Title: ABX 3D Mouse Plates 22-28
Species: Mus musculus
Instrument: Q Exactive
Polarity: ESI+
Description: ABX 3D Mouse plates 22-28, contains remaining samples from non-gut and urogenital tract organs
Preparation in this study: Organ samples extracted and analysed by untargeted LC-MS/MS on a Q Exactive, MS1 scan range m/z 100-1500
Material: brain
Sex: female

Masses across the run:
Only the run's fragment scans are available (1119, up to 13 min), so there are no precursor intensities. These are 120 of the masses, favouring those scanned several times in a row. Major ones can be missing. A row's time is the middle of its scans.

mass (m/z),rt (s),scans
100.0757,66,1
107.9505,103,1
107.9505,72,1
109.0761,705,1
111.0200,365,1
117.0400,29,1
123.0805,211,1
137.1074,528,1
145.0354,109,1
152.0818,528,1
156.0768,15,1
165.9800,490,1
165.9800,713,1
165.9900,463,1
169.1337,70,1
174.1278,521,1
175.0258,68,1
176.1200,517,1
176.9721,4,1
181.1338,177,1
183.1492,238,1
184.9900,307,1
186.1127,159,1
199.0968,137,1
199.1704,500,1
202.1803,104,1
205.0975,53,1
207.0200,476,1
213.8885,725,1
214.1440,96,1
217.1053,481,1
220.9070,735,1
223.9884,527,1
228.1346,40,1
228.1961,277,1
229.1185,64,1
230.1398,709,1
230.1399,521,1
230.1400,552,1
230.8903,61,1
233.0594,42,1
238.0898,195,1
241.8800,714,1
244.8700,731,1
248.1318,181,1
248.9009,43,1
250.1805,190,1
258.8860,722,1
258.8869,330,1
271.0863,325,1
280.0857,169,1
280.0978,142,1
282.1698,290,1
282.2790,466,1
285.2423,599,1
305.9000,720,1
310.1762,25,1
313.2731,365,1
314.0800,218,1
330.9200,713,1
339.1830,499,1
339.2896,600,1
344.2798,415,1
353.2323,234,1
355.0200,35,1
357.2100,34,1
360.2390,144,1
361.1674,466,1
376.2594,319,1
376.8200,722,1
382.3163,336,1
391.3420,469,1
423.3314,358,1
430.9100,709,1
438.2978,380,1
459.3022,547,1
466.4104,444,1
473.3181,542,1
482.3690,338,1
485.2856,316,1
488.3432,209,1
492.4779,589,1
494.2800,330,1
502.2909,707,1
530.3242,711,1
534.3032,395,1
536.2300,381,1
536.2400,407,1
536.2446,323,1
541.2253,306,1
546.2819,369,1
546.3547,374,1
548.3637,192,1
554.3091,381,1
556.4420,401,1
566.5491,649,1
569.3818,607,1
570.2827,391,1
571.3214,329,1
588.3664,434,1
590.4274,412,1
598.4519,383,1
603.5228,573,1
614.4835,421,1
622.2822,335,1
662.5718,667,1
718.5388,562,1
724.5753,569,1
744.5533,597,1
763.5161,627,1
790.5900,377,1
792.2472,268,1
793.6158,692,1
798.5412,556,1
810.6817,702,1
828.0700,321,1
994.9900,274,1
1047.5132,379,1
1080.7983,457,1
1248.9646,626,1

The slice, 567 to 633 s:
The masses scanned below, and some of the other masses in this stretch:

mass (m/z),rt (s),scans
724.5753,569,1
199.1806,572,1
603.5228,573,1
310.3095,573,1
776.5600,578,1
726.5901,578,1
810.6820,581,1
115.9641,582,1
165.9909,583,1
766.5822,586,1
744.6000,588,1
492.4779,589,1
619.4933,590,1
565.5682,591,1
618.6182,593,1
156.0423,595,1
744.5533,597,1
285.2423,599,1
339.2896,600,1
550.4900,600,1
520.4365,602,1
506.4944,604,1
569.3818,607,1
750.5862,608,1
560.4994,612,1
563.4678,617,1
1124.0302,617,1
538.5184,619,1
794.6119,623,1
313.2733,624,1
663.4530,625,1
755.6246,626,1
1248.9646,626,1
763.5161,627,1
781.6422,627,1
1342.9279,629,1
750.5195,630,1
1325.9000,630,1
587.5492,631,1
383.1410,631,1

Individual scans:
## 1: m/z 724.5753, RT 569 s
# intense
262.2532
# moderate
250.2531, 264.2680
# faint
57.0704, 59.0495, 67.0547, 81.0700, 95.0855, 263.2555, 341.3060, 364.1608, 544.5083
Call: A weak lead: HexCer 36:3;O2, C42H77NO8, [M+H]+. Confidence 0.60.
Assigned peaks: 67.0547 C5H7+; 81.0700 C6H9+; 95.0855 C7H11+; 250.2531 C17H32N+; 262.2532 C18H32N+; 264.2680 C18H34N+; 341.3060 C21H41O3+; 544.5083 C36H66NO2+

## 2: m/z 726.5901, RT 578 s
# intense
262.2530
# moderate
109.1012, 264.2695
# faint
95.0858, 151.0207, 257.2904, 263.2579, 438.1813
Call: Likely the lipid HexCer 36:2;O2 (C42H79NO8, [M+H]+). Confidence 0.72.
Assigned peaks: 95.0858 C7H11+; 109.1012 C8H13+; 262.2530 C18H32N+; 264.2695 C18H34N+

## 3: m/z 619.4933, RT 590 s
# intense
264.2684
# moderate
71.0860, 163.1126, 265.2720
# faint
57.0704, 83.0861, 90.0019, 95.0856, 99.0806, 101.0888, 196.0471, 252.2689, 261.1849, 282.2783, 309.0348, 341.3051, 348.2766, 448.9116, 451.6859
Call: Tentative composition C38H67O6+. Much of the strong signal is not assigned to this ion.

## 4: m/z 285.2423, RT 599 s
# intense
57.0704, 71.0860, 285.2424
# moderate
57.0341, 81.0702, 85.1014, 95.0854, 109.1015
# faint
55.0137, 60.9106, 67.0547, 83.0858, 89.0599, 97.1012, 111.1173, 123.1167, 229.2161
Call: C17H33O3+; most likely C17H34O4 as [M+H-H2O]+. No structure assigned. Confidence 0.85. Likely class: Glycerolipids.
Assigned peaks: 57.0341 C3H5O+; 57.0704 C4H9+; 67.0547 C5H7+; 71.0860 C5H11+; 81.0702 C6H9+; 83.0858 C6H11+; 85.1014 C6H13+; 95.0854 C7H11+; 97.1012 C7H13+; 109.1015 C8H13+; 111.1173 C8H15+; 123.1167 C9H15+; 229.2161 C14H29O2+; 285.2424 C17H33O3+ precursor

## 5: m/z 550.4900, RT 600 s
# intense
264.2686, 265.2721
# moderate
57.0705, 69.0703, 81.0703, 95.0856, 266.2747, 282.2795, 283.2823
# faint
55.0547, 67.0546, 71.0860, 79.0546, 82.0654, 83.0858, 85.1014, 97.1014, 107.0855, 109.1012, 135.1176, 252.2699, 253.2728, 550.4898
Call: Small ions: 109.1012 C8H13+, 95.0856 C7H11+, 83.0858 C6H11+, 81.0703 C6H9+, 71.0860 C5H11+, 69.0703 C5H9+, 67.0546 C5H7+, 57.0705 C4H9+.

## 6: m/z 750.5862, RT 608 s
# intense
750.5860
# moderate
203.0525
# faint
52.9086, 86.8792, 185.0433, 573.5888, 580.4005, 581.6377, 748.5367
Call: C42H81NNaO8+; most likely C42H81NO8 as [M+Na]+. No structure assigned. Confidence 0.78. Likely class: Sphingolipids.
Assigned peaks: 203.0525 C6H12NaO6+; 750.5860 C42H81NNaO8+ precursor

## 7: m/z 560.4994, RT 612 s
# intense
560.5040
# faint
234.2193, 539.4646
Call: A weak lead: Cer 34:1;O2, C34H67NO3, [M+Na]+. This ion alone may not settle the call. Confidence 0.54.
Assigned peaks: 234.2193 C14H29NNa+; 560.5040 C34H67NNaO3+ precursor

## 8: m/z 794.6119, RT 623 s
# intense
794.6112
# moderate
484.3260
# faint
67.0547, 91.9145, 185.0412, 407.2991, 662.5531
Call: A weak lead: HexCer 38:1;O3, C44H85NO9, [M+Na]+. A better scan would help confirm this. Confidence 0.67.
Assigned peaks: 67.0547 C5H7+; 794.6112 C44H85NNaO9+ precursor

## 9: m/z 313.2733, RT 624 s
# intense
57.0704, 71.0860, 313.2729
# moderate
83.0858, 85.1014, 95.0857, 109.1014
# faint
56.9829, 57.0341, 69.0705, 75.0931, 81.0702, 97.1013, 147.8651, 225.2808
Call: Likely the lipid MG 16:0 (C19H38O4, [M+H-H2O]+). Confidence 0.82.
Assigned peaks: 57.0341 C3H5O+; 57.0704 C4H9+; 69.0705 C5H9+; 71.0860 C5H11+; 81.0702 C6H9+; 83.0858 C6H11+; 85.1014 C6H13+; 95.0857 C7H11+; 97.1013 C7H13+; 109.1014 C8H13+; 313.2729 C19H37O3+ precursor

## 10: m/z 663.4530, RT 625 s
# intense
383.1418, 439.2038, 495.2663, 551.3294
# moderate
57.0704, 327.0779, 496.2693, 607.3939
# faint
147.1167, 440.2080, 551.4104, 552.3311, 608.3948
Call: Likely Tris(2,4-di-tert-butylphenyl)phosphate, CC(C)(C)c1ccc(OP(=O)(Oc2ccc(C(C)(C)C)cc2C(C)(C)C)Oc2ccc(C(C)(C)C)cc2C(C)(C)C)c(C(C)(C)C)c1 (C42H63O4P, [M+H]+). Confidence 0.81. Likely class: Organic phosphoric acids and derivatives.
Ranked candidates for C42H63O4P [M+H]+: Tris(2,4-di-tert-butylphenyl)phosphate, CC(C)(C)c1ccc(OP(=O)(Oc2ccc(C(C)(C)C)cc2C(C)(C)C)Oc2ccc(C(C)(C)C)cc2C(C)(C)C)c(C(C)(C)C)c1, p=0.81; other, p=0.19
Assigned peaks: 57.0704 C4H9+ (piece *C(C)(C)C); 327.0779 C18H16O4P+; 383.1418 C22H24O4P+; 439.2038 C26H32O4P+; 495.2663 C30H40O4P+; 551.3294 C34H48O4P+; 607.3939 C38H56O4P+

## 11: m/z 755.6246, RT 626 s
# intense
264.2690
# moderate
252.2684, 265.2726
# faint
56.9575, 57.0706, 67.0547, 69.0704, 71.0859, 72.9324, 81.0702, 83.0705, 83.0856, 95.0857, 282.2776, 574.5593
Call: A weak lead: HexCer 38:2;O2, C44H83NO8, [M+H]+. What was isolated is the M+1 isotope of that ion. Confidence 0.58.

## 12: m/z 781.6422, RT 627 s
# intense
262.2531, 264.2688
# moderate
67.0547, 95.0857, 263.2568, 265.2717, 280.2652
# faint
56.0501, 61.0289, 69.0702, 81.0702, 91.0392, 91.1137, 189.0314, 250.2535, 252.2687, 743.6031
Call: Small ions: 95.0857 C7H11+, 91.0392 C3H7O3+, 81.0702 C6H9+, 69.0702 C5H9+, 67.0547 C5H7+, 61.0289 C2H5O2+, 56.0501 C3H6N+.

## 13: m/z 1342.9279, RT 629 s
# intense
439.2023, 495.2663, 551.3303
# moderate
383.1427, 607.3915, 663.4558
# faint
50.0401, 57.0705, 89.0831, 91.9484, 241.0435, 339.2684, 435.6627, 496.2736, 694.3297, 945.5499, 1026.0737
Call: Comes out with scan 10, and the two masses fit one molecule, C42H63O4P, as [M+H]+ there and [2M+NH4]+ here. Likely Tris(2,4-di-tert-butylphenyl)phosphate, CC(C)(C)c1ccc(OP(=O)(Oc2ccc(C(C)(C)C)cc2C(C)(C)C)Oc2ccc(C(C)(C)C)cc2C(C)(C)C)c(C(C)(C)C)c1 (C42H63O4P, [2M+NH4]+). Confidence 0.77. Likely class: Organic phosphoric acids and derivatives. This ion alone may not settle the call.
Assigned peaks: 57.0705 C4H9+ (piece *C(C)(C)C); 339.2684 C24H35O+; 383.1427 C29H19O+; 495.2663 C30H40O4P+; 496.2736 C26H44NO4P2+

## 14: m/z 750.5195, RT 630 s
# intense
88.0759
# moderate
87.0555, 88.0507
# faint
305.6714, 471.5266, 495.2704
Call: Small ions: 88.0759 C4H10NO+, 87.0555 C3H7N2O+.

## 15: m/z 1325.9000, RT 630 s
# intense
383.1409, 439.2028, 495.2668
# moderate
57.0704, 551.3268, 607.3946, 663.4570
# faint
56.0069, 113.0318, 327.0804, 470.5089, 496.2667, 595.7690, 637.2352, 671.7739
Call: Likely Tris(2,4-di-tert-butylphenyl)phosphate, CC(C)(C)c1ccc(OP(=O)(Oc2ccc(C(C)(C)C)cc2C(C)(C)C)Oc2ccc(C(C)(C)C)cc2C(C)(C)C)c(C(C)(C)C)c1 (C42H63O4P, [2M+H]+). Confidence 0.77. Likely class: Organic phosphoric acids and derivatives. This ion alone may not settle the call.
Assigned peaks: 57.0704 C4H9+ (piece *C(C)(C)C); 383.1409 C22H24O4P+; 495.2668 C30H40O4P+

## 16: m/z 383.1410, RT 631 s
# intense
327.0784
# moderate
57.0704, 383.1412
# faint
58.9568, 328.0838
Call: Tentatively (2-tert-butylphenyl) diphenyl phosphate, CC(C)(C)c1ccccc1OP(=O)(Oc1ccccc1)Oc1ccccc1 or a related isomer (C22H23O4P, [M+H]+). Confidence 0.51.
Ranked candidates for C22H23O4P [M+H]+: (2-tert-butylphenyl) diphenyl phosphate, CC(C)(C)c1ccccc1OP(=O)(Oc1ccccc1)Oc1ccccc1, p=0.31; (4-tert-butylphenyl) diphenyl phosphate, CC(C)(C)c1ccc(OP(=O)(Oc2ccccc2)Oc2ccccc2)cc1, p=0.22; other, p=0.47
Assigned peaks: 57.0704 C4H9+; 327.0784 C18H16O4P+; 383.1412 C22H24O4P+ precursor

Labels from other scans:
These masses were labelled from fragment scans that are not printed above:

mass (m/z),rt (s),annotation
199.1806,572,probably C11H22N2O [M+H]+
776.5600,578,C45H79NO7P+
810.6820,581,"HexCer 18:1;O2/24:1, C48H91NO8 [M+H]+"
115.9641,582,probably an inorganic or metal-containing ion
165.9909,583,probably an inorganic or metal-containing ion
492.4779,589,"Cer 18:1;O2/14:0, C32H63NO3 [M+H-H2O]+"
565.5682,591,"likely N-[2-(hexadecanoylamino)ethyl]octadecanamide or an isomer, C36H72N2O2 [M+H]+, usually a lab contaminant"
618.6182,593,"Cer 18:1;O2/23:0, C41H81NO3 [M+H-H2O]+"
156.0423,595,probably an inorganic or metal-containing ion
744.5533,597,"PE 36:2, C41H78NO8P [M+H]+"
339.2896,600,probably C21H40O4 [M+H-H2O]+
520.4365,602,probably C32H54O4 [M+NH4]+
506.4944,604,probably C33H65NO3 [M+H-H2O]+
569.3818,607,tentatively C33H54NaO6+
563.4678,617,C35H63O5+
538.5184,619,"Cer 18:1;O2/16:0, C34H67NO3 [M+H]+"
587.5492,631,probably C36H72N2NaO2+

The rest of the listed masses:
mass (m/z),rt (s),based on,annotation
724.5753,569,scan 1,"tentatively HexCer 36:3;O2, C42H77NO8 [M+H]+"
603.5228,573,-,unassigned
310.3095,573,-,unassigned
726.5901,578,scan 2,"likely HexCer 36:2;O2, C42H79NO8 [M+H]+"
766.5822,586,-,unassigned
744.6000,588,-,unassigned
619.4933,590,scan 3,tentatively C38H67O6+ (the spectrum may be mixed)
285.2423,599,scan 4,probably C17H34O4 [M+H-H2O]+
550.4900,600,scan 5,unassigned
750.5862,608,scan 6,probably C42H81NO8 [M+Na]+
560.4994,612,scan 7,"tentatively Cer 34:1;O2, C34H67NO3 [M+Na]+"
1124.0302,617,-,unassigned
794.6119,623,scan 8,"tentatively HexCer 38:1;O3, C44H85NO9 [M+Na]+"
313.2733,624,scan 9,"likely MG 16:0, C19H38O4 [M+H-H2O]+"
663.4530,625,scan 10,"likely Tris(2,4-di-tert-butylphenyl)phosphate, C42H63O4P [M+H]+, usually a lab contaminant"
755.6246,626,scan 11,perhaps an isotope peak of C44H84NO8+
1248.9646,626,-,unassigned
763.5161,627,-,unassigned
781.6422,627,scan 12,unassigned
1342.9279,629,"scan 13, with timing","probably [2M+NH4]+ of the molecule that gives 663.4530 (likely Tris(2,4-di-tert-butylphenyl)phosphate), usually a lab contaminant"
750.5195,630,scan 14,unassigned
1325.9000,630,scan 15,"likely Tris(2,4-di-tert-butylphenyl)phosphate, C42H63O4P [2M+H]+, usually a lab contaminant"
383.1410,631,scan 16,"tentatively (2-tert-butylphenyl) diphenyl phosphate or an isomer, C22H23O4P [M+H]+, usually a lab contaminant"

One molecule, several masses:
- At 625 s, 2 masses probably come from one molecule, likely Tris(2,4-di-tert-butylphenyl)phosphate (C42H63O4P), usually a lab contaminant: 663.4530 [M+H]+ and 1342.9279 [2M+NH4]+.